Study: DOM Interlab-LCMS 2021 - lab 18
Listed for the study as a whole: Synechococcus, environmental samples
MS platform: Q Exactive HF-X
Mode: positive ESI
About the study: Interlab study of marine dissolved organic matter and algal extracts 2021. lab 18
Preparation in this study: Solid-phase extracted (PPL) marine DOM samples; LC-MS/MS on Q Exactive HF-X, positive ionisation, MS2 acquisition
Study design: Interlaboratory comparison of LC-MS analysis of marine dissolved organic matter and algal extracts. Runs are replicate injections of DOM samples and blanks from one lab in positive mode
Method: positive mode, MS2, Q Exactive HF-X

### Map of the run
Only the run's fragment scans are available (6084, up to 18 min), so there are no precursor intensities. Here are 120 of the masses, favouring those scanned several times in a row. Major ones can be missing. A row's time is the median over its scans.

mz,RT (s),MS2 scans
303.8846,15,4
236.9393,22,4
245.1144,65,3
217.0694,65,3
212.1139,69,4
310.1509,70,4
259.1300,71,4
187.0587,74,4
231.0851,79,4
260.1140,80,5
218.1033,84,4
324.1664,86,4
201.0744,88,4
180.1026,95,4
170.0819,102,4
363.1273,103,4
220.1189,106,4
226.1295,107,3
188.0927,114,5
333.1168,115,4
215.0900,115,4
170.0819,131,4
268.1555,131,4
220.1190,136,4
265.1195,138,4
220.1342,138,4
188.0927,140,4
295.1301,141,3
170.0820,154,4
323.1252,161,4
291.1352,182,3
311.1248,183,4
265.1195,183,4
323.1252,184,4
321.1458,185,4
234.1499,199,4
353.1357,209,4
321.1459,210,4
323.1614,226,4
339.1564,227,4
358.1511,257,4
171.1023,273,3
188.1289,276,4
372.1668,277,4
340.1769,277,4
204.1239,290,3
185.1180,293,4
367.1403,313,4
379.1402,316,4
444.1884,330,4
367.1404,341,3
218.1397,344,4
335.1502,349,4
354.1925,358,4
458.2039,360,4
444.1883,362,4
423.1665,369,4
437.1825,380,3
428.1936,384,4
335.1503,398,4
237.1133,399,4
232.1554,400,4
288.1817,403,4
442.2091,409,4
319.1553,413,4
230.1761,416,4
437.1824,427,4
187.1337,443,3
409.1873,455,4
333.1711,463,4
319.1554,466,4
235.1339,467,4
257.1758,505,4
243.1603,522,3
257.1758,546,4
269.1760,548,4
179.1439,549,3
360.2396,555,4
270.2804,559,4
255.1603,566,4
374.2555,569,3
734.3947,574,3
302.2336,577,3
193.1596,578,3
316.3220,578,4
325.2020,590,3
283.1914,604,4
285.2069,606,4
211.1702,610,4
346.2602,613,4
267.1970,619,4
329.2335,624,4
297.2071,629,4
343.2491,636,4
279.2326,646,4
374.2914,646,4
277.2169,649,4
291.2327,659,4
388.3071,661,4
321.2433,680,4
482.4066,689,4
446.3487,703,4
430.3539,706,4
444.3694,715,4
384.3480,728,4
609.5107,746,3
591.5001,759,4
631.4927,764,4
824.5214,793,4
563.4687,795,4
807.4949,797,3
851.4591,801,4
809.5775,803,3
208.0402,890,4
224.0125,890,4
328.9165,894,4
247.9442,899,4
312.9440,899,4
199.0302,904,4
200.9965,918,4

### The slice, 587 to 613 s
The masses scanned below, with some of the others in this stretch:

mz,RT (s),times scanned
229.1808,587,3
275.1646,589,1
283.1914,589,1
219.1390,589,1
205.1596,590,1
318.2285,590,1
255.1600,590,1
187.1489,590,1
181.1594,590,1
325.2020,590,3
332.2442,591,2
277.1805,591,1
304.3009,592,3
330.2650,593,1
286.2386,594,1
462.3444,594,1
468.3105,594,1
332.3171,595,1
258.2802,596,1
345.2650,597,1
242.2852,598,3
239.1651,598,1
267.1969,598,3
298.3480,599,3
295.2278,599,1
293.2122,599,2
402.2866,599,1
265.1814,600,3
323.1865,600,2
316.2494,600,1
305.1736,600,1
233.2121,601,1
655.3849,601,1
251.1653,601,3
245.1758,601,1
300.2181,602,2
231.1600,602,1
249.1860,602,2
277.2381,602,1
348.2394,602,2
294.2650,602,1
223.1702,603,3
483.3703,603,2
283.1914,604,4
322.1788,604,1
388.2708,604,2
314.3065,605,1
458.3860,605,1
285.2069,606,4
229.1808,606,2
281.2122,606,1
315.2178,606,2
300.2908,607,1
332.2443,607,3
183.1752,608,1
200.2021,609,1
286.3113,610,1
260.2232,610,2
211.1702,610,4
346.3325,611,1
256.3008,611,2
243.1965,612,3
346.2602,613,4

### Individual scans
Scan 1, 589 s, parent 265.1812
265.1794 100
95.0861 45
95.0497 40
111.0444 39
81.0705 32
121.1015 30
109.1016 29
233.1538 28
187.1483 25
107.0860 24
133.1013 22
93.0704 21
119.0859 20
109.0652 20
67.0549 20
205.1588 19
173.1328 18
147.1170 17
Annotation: Ion formula C16H25O3+; adduct and structure open.
Peak formulas, by exact mass: 67.0549 C5H7+; 81.0705 C6H9+; 93.0704 C7H9+; 95.0497 C6H7O+; 95.0861 C7H11+; 107.0860 C8H11+; 109.0652 C7H9O+; 109.1016 C8H13+; 111.0444 C6H7O2+; 119.0859 C9H11+; 121.1015 C9H13+; 133.1013 C10H13+; 147.1170 C11H15+; 173.1328 C13H17+ (C3H8O3 lost); 187.1483 C14H19+ (C2H6O3 lost); 205.1588 C14H21O+ (C2H4O2 lost); 233.1538 C15H21O2+ (CH4O lost); 265.1794 C16H25O3+ (precursor)

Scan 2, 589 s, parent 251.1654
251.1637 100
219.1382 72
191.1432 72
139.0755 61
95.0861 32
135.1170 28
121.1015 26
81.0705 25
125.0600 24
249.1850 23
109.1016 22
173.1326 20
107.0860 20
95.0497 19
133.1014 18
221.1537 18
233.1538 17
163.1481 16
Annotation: Ion formula C15H23O3+; adduct and structure open.
Peak formulas, by exact mass: 81.0705 C6H9+; 95.0497 C6H7O+; 95.0861 C7H11+; 107.0860 C8H11+; 109.1016 C8H13+; 121.1015 C9H13+; 125.0600 C7H9O2+; 133.1014 C10H13+; 135.1170 C10H15+; 139.0755 C8H11O2+; 163.1481 C12H19+ (C3H4O3 lost); 173.1326 C13H17+ (C2H6O3 lost); 191.1432 C13H19O+ (C2H4O2 lost); 219.1382 C14H19O2+ (CH4O lost); 221.1537 C14H21O2+ (CH2O lost); 233.1538 C15H21O2+ (H2O lost); 251.1637 C15H23O3+ (precursor)

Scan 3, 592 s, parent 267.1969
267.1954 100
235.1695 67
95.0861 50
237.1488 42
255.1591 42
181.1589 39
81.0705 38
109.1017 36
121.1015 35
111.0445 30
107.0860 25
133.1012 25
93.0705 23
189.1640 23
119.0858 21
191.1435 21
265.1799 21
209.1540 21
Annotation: Ion formula C16H27O3+; adduct and structure open.
Peak formulas, by exact mass: 81.0705 C6H9+; 93.0705 C7H9+; 95.0861 C7H11+; 107.0860 C8H11+; 109.1017 C8H13+; 111.0445 C6H7O2+; 119.0858 C9H11+; 121.1015 C9H13+; 133.1012 C10H13+; 181.1589 C12H21O+ (C4H6O2 lost); 189.1640 C14H21+ (C2H6O3 lost); 191.1435 C13H19O+ (C3H8O2 lost); 209.1540 C13H21O2+ (C3H6O lost); 235.1695 C15H23O2+ (CH4O lost); 237.1488 C14H21O3+ (C2H6 lost); 267.1954 C16H27O3+ (precursor)

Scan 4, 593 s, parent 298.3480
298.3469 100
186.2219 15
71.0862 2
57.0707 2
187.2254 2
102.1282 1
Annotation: Ion formula C20H44N+; adduct and structure open. Likely class: Organonitrogen compounds.
Peak formulas, by exact mass: 57.0707 C4H9+; 71.0862 C5H11+; 102.1282 C6H16N+; 186.2219 C12H28N+; 298.3469 C20H44N+ (precursor)

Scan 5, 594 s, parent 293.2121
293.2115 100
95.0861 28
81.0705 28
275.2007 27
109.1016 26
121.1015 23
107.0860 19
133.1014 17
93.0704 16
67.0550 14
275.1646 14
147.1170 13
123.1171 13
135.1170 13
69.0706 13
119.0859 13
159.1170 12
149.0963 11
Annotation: Ion formula C18H29O3+; adduct and structure open.
Peak formulas, by exact mass: 67.0550 C5H7+; 69.0706 C5H9+; 81.0705 C6H9+; 93.0704 C7H9+; 95.0861 C7H11+; 107.0860 C8H11+; 109.1016 C8H13+; 119.0859 C9H11+; 121.1015 C9H13+; 123.1171 C9H15+; 133.1014 C10H13+; 135.1170 C10H15+; 147.1170 C11H15+; 149.0963 C10H13O+; 159.1170 C12H15+; 275.2007 C18H27O2+ (H2O lost); 293.2115 C18H29O3+ (precursor)

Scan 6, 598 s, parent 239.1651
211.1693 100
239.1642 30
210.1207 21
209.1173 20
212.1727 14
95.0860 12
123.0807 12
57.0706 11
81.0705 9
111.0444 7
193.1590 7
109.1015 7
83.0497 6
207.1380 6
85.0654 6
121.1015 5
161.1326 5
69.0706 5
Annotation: Ion formula C14H23O3+; adduct and structure open.
Peak formulas, by exact mass: 57.0706 C4H9+; 69.0706 C5H9+; 81.0705 C6H9+; 83.0497 C5H7O+; 85.0654 C5H9O+; 95.0860 C7H11+; 109.1015 C8H13+; 111.0444 C6H7O2+; 121.1015 C9H13+; 123.0807 C8H11O+; 161.1326 C12H17+ (C2H6O3 lost); 193.1590 C13H21O+ (CH2O2 lost); 207.1380 C13H19O2+ (CH4O lost); 209.1173 C12H17O3+ (C2H6 lost); 211.1693 C13H23O2+ (CO lost); 239.1642 C14H23O3+ (precursor)

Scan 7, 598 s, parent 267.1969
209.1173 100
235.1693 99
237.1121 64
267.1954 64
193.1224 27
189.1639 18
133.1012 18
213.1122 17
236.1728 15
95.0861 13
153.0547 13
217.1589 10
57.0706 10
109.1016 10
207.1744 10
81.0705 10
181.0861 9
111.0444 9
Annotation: Likely formula C16H26O3 ([M+H]+, ion C16H27O3+).
Peak formulas, by exact mass: 57.0706 C4H9+; 81.0705 C6H9+; 95.0861 C7H11+; 109.1016 C8H13+; 111.0444 C6H7O2+; 133.1012 C10H13+; 153.0547 C8H9O3+; 181.0861 C10H13O3+ (C6H14 lost); 189.1639 C14H21+ (C2H6O3 lost); 193.1224 C12H17O2+ (C4H10O lost); 207.1744 C14H23O+ (C2H4O2 lost); 209.1173 C12H17O3+ (C4H10 lost); 217.1589 C15H21O+; 235.1693 C15H23O2+ (CH4O lost); 267.1954 C16H27O3+ (precursor)

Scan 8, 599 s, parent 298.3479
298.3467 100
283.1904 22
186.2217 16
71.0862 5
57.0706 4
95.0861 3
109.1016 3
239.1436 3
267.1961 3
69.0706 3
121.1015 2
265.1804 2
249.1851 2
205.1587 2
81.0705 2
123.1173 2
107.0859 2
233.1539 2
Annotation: Best ion formula, uncertain: C20H44N+.

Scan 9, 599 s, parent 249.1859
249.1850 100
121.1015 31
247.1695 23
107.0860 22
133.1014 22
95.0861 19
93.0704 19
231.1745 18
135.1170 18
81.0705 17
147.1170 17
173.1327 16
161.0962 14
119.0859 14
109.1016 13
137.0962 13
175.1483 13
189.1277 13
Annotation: Ion formula C16H25O2+; adduct and structure open.
Peak formulas, by exact mass: 81.0705 C6H9+; 93.0704 C7H9+; 95.0861 C7H11+; 107.0860 C8H11+; 109.1016 C8H13+; 119.0859 C9H11+; 121.1015 C9H13+; 133.1014 C10H13+; 135.1170 C10H15+; 137.0962 C9H13O+; 147.1170 C11H15+; 161.0962 C11H13O+ (C5H12O lost); 173.1327 C13H17+ (C3H8O2 lost); 175.1483 C13H19+ (C3H6O2 lost); 189.1277 C13H17O+ (C3H8O lost); 231.1745 C16H23O+ (H2O lost); 249.1850 C16H25O2+ (precursor)

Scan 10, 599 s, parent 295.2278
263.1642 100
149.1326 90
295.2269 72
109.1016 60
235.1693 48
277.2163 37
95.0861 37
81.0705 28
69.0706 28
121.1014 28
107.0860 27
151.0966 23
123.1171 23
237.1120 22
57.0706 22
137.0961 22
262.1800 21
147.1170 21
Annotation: Ion formula C18H31O3+; adduct and structure open.
Peak formulas, by exact mass: 57.0706 C4H9+; 69.0706 C5H9+; 81.0705 C6H9+; 95.0861 C7H11+; 107.0860 C8H11+; 109.1016 C8H13+; 121.1014 C9H13+; 123.1171 C9H15+; 137.0961 C9H13O+; 147.1170 C11H15+; 149.1326 C11H17+; 235.1693 C15H23O2+ (C3H8O lost); 277.2163 C18H29O2+ (H2O lost); 295.2269 C18H31O3+ (precursor)

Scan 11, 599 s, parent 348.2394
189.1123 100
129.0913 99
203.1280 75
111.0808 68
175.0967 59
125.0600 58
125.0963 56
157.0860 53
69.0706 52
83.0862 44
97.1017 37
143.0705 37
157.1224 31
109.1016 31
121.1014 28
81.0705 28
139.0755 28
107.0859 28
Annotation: Likely formula C17H30O6 ([M+NH4]+, ion C17H34NO6+).
Peak formulas, by exact mass: 69.0706 C5H9+; 81.0705 C6H9+; 83.0862 C6H11+; 97.1017 C7H13+; 107.0859 C8H11+; 109.1016 C8H13+; 111.0808 C7H11O+; 121.1014 C9H13+; 125.0600 C7H9O2+; 125.0963 C8H13O+; 129.0913 C7H13O2+; 139.0755 C8H11O2+; 143.0705 C7H11O3+; 157.0860 C8H13O3+; 157.1224 C9H17O2+; 175.0967 C8H15O4+; 189.1123 C9H17O4+; 203.1280 C10H19O4+

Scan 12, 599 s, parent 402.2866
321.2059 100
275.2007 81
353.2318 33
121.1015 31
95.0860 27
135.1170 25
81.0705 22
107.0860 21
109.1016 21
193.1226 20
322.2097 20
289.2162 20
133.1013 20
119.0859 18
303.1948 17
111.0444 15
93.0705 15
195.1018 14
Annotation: Likely formula C21H36O6 ([M+NH4]+, ion C21H40NO6+).
Peak formulas, by exact mass: 81.0705 C6H9+; 93.0705 C7H9+; 95.0860 C7H11+; 107.0860 C8H11+; 109.1016 C8H13+; 111.0444 C6H7O2+; 119.0859 C9H11+; 121.1015 C9H13+; 133.1013 C10H13+; 135.1170 C10H15+; 193.1226 C12H17O2+; 195.1018 C11H15O3+; 275.2007 C18H27O2+; 289.2162 C19H29O2+; 321.2059 C19H29O4+; 353.2318 C20H33O5+

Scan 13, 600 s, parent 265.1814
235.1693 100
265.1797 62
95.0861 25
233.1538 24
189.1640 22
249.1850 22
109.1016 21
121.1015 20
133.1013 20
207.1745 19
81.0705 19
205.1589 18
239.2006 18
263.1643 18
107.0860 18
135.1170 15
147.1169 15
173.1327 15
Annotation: Ion formula C16H25O3+; adduct and structure open.
Peak formulas, by exact mass: 81.0705 C6H9+; 95.0861 C7H11+; 107.0860 C8H11+; 109.1016 C8H13+; 121.1015 C9H13+; 133.1013 C10H13+; 135.1170 C10H15+; 147.1169 C11H15+; 173.1327 C13H17+ (C3H8O3 lost); 189.1640 C14H21+ (C2H4O3 lost); 205.1589 C14H21O+ (C2H4O2 lost); 207.1745 C14H23O+ (C2H2O2 lost); 233.1538 C15H21O2+ (CH4O lost); 235.1693 C15H23O2+ (CH2O lost); 265.1797 C16H25O3+ (precursor)

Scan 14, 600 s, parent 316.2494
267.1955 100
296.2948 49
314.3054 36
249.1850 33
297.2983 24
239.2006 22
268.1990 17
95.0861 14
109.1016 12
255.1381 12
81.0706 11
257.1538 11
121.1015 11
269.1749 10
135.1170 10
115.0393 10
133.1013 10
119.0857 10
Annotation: Ion formula C17H34NO4+; adduct and structure open.
Peak formulas, by exact mass: 81.0706 C6H9+; 95.0861 C7H11+; 109.1016 C8H13+; 115.0393 C5H7O3+; 119.0857 C9H11+; 121.1015 C9H13+; 133.1013 C10H13+; 135.1170 C10H15+; 239.2006 C15H27O2+ (C2H7NO2 lost); 249.1850 C16H25O2+; 267.1955 C16H27O3+

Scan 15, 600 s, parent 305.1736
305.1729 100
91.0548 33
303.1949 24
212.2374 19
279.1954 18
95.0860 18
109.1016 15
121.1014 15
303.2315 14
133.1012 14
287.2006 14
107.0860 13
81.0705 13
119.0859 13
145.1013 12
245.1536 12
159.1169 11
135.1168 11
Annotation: Best ion formula, uncertain: C16H26NaO4+.
Peak formulas, by exact mass: 81.0705 C6H9+; 91.0548 C7H7+; 95.0860 C7H11+; 107.0860 C8H11+; 109.1016 C8H13+; 119.0859 C9H11+; 121.1014 C9H13+; 133.1012 C10H13+; 135.1168 C10H15+; 145.1013 C11H13+; 159.1169 C12H15+; 245.1536 C16H21O2+; 305.1729 C16H26NaO4+ (precursor)

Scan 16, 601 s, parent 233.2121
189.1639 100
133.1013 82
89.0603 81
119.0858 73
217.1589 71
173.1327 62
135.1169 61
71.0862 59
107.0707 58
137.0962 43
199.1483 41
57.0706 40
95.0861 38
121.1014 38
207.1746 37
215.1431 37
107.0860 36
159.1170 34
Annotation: Best ion formula, uncertain: C13H29O3+. This spectrum alone may not be enough to confirm it.

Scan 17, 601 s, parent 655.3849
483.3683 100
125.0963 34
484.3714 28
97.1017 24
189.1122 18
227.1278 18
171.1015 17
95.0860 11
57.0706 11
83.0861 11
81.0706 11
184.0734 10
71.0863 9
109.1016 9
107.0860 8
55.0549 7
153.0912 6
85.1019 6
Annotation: Best ion formula, uncertain: C31H60O12P+.
Peak formulas, by exact mass: 55.0549 C4H7+; 57.0706 C4H9+; 71.0863 C5H11+; 81.0706 C6H9+; 83.0861 C6H11+; 85.1019 C6H13+; 95.0860 C7H11+; 97.1017 C7H13+; 107.0860 C8H11+; 109.1016 C8H13+; 125.0963 C8H13O+; 153.0912 C9H13O2+; 171.1015 C9H15O3+; 189.1122 C9H17O4+; 227.1278 C12H19O4+; 483.3683 C28H51O6+

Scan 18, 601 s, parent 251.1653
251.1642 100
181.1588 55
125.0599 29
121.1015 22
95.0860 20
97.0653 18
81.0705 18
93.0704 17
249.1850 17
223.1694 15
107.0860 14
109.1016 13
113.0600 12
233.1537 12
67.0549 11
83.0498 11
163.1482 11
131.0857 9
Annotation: Ion formula C15H23O3+; adduct and structure open.
Peak formulas, by exact mass: 67.0549 C5H7+; 81.0705 C6H9+; 83.0498 C5H7O+; 93.0704 C7H9+; 95.0860 C7H11+; 97.0653 C6H9O+; 107.0860 C8H11+; 109.1016 C8H13+; 113.0600 C6H9O2+; 121.1015 C9H13+; 125.0599 C7H9O2+; 131.0857 C10H11+; 163.1482 C12H19+ (C3H4O3 lost); 181.1588 C12H21O+ (C3H2O2 lost); 223.1694 C14H23O2+ (CO lost); 233.1537 C15H21O2+ (H2O lost); 251.1642 C15H23O3+ (precursor)

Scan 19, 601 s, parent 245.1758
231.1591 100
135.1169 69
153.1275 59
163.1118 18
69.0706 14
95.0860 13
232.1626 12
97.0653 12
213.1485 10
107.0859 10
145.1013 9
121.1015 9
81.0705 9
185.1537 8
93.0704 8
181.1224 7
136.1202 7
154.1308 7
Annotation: Likely formula C13H24O4 ([M+H]+, ion C13H25O4+). Likely class: Fatty Acyls.
Peak formulas, by exact mass: 69.0706 C5H9+; 81.0705 C6H9+; 93.0704 C7H9+; 95.0860 C7H11+; 97.0653 C6H9O+; 107.0859 C8H11+; 121.1015 C9H13+; 135.1169 C10H15+; 145.1013 C11H13+; 153.1275 C10H17O+ (C3H8O3 lost); 163.1118 C11H15O+; 181.1224 C11H17O2+; 185.1537 C11H21O2+ (C2H4O2 lost); 213.1485 C12H21O3+ (CH4O lost); 231.1591 C12H23O4+ (CH2 lost)
Structure candidates for C13H24O4 [M+H]+, most likely first: Dimethyl undecanedioate, COC(=O)CCCCCCCCCC(=O)OC: 0.14; 12-methoxy-12-oxododecanoic acid, COC(=O)CCCCCCCCCCC(=O)O: 0.04; none of these: 0.82

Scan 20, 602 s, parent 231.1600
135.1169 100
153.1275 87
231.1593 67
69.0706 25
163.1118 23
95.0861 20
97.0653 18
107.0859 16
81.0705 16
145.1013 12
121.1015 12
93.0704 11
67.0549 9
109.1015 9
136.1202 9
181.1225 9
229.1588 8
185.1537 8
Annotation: Ion formula C12H23O4+; adduct and structure open.
Peak formulas, by exact mass: 67.0549 C5H7+; 69.0706 C5H9+; 81.0705 C6H9+; 93.0704 C7H9+; 95.0861 C7H11+; 97.0653 C6H9O+; 107.0859 C8H11+; 109.1015 C8H13+; 121.1015 C9H13+; 135.1169 C10H15+; 145.1013 C11H13+; 153.1275 C10H17O+ (C2H6O3 lost); 163.1118 C11H15O+; 181.1225 C11H17O2+; 185.1537 C11H21O2+ (CH2O2 lost); 231.1593 C12H23O4+ (precursor)

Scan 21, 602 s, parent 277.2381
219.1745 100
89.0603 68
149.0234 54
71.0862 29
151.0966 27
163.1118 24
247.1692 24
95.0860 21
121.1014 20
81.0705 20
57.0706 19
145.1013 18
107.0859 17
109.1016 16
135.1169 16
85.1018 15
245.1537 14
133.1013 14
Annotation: Ion formula C15H33O4+; adduct and structure open. This ion alone may not settle the call.
Peak formulas, by exact mass: 57.0706 C4H9+; 71.0862 C5H11+; 81.0705 C6H9+; 85.1018 C6H13+; 95.0860 C7H11+; 107.0859 C8H11+; 109.1016 C8H13+; 121.1014 C9H13+; 133.1013 C10H13+; 135.1169 C10H15+; 151.0966 C6H15O4+

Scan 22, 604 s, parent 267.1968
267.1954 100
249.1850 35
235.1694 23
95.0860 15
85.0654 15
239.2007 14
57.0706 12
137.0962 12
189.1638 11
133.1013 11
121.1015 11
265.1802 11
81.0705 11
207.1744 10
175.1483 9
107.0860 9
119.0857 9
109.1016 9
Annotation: Ion formula C16H27O3+; adduct and structure open.
Peak formulas, by exact mass: 57.0706 C4H9+; 81.0705 C6H9+; 85.0654 C5H9O+; 95.0860 C7H11+; 107.0860 C8H11+; 109.1016 C8H13+; 119.0857 C9H11+; 121.1015 C9H13+; 133.1013 C10H13+; 137.0962 C9H13O+; 175.1483 C13H19+ (C3H8O3 lost); 189.1638 C14H21+ (C2H6O3 lost); 207.1744 C14H23O+ (C2H4O2 lost); 235.1694 C15H23O2+ (CH4O lost); 239.2007 C15H27O2+ (CO lost); 249.1850 C16H25O2+ (H2O lost); 267.1954 C16H27O3+ (precursor)

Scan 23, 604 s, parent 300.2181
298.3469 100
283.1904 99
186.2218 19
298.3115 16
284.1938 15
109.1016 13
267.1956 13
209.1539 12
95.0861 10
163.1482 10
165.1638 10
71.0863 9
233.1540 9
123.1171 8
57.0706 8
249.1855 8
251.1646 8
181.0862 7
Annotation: Likely formula C16H26O4 ([M+NH4]+, ion C16H30NO4+).
Peak formulas, by exact mass: 57.0706 C4H9+; 71.0863 C5H11+; 95.0861 C7H11+; 109.1016 C8H13+; 123.1171 C9H15+; 163.1482 C12H19+; 165.1638 C12H21+; 186.2218 C12H28N+; 209.1539 C13H21O2+ (C3H9NO2 lost); 233.1540 C15H21O2+; 251.1646 C15H23O3+; 283.1904 C16H27O4+ (NH3 lost)

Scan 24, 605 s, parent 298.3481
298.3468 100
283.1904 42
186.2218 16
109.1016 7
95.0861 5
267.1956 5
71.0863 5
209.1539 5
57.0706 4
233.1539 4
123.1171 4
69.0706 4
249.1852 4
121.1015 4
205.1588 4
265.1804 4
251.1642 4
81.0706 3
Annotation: Best ion formula, uncertain: C20H44N+.

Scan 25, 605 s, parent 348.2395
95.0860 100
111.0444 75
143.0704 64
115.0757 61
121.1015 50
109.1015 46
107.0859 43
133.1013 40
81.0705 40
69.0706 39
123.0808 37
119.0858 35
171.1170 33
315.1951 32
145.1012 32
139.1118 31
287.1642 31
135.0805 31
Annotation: Likely formula C17H30O6 ([M+NH4]+, ion C17H34NO6+).
Peak formulas, by exact mass: 69.0706 C5H9+; 81.0705 C6H9+; 95.0860 C7H11+; 107.0859 C8H11+; 109.1015 C8H13+; 111.0444 C6H7O2+; 115.0757 C6H11O2+; 119.0858 C9H11+; 121.1015 C9H13+; 123.0808 C8H11O+; 133.1013 C10H13+; 135.0805 C9H11O+; 139.1118 C9H15O+; 143.0704 C7H11O3+; 145.1012 C11H13+; 171.1170 C13H15+

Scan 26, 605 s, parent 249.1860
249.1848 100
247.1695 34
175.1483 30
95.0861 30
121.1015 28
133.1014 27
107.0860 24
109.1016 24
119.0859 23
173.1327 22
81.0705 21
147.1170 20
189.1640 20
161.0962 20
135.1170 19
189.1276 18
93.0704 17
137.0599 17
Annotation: Ion formula C16H25O2+; adduct and structure open.
Peak formulas, by exact mass: 81.0705 C6H9+; 93.0704 C7H9+; 95.0861 C7H11+; 107.0860 C8H11+; 109.1016 C8H13+; 119.0859 C9H11+; 121.1015 C9H13+; 133.1014 C10H13+; 135.1170 C10H15+; 137.0599 C8H9O2+; 147.1170 C11H15+; 161.0962 C11H13O+ (C5H12O lost); 173.1327 C13H17+ (C3H8O2 lost); 175.1483 C13H19+ (C3H6O2 lost); 189.1276 C13H17O+ (C3H8O lost); 189.1640 C14H21+ (C2H4O2 lost); 249.1848 C16H25O2+ (precursor)

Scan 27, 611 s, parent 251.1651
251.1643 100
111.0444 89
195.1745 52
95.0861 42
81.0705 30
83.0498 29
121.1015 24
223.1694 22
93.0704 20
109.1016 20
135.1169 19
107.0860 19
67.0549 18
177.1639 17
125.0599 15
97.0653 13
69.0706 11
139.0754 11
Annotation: Ion formula C15H23O3+; adduct and structure open.
Peak formulas, by exact mass: 67.0549 C5H7+; 69.0706 C5H9+; 81.0705 C6H9+; 83.0498 C5H7O+; 93.0704 C7H9+; 95.0861 C7H11+; 97.0653 C6H9O+; 107.0860 C8H11+; 109.1016 C8H13+; 111.0444 C6H7O2+; 121.1015 C9H13+; 125.0599 C7H9O2+; 135.1169 C10H15+; 139.0754 C8H11O2+; 177.1639 C13H21+ (C2H2O3 lost); 195.1745 C13H23O+ (C2O2 lost); 223.1694 C14H23O2+ (CO lost); 251.1643 C15H23O3+ (precursor)

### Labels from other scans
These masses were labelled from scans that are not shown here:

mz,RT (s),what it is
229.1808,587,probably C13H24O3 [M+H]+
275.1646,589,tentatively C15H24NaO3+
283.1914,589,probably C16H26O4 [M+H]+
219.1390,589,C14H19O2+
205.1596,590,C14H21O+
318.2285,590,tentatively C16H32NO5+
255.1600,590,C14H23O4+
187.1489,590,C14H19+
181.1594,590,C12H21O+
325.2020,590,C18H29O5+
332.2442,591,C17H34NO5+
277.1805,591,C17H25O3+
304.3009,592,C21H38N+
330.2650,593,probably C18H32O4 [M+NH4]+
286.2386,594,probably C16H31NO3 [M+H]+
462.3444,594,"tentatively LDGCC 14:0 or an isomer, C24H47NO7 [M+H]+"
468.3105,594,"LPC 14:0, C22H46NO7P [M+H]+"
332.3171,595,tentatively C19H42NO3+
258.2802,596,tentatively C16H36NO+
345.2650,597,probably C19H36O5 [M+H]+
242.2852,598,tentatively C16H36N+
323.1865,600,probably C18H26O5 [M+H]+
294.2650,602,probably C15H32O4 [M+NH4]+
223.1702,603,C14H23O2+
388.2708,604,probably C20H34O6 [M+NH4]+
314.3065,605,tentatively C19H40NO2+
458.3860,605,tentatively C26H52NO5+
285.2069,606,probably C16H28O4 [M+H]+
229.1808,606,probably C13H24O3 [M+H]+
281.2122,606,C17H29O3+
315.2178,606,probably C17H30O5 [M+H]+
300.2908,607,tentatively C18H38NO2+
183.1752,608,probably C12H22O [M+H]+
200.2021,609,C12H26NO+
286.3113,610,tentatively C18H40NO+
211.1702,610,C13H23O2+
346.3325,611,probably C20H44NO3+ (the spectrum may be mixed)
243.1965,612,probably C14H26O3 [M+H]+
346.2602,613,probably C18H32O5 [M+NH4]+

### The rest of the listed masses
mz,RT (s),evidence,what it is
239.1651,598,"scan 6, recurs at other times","C14H23O3+ (perhaps background, or a peak's tail)"
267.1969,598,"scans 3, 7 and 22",probably C16H26O3 [M+H]+
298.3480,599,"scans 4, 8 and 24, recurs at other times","C20H44N+ (perhaps background, or a peak's tail)"
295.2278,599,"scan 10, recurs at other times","C18H31O3+ (perhaps background, or a peak's tail)"
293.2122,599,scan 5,C18H29O3+
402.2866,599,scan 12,probably C21H36O6 [M+NH4]+
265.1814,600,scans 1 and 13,C16H25O3+
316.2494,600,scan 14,C17H34NO4+
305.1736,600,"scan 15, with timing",probably [M+Na]+ of the molecule that gives 300.2181 (C16H26O4)
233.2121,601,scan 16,tentatively C13H29O3+
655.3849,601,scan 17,tentatively C31H60O12P+
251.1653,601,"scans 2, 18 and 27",C15H23O3+
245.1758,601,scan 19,probably C13H24O4 [M+H]+
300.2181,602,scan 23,probably C16H26O4 [M+NH4]+
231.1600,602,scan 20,C12H23O4+
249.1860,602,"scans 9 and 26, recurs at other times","C16H25O2+ (perhaps background, or a peak's tail)"
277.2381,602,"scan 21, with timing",probably [M+H]+ of the molecule that gives 294.2650 (C15H32O4)
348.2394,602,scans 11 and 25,probably C17H30O6 [M+NH4]+
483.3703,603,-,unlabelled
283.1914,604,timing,probably [M+H]+ of the molecule that gives 300.2181 (C16H26O4)
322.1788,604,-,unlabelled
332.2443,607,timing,probably [M+NH4]+ of the molecule that gives 315.2178 (C17H30O5)
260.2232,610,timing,probably [M+NH4]+ of the molecule that gives 243.1965 (C14H26O3)
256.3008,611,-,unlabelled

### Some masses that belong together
- At 602 s, 3 masses probably come from one molecule, C16H26O4: 300.2181 [M+NH4]+, 283.1914 [M+H]+ and 305.1736 [M+Na]+.
- At 602 s, 2 masses probably come from one molecule, C15H32O4: 294.2650 [M+NH4]+ and 277.2381 [M+H]+.
- At 606 s, 2 masses probably come from one molecule, C17H30O5: 315.2178 [M+H]+ and 332.2443 [M+NH4]+.
- At 612 s, 2 masses probably come from one molecule, C14H26O3: 243.1965 [M+H]+ and 260.2232 [M+NH4]+.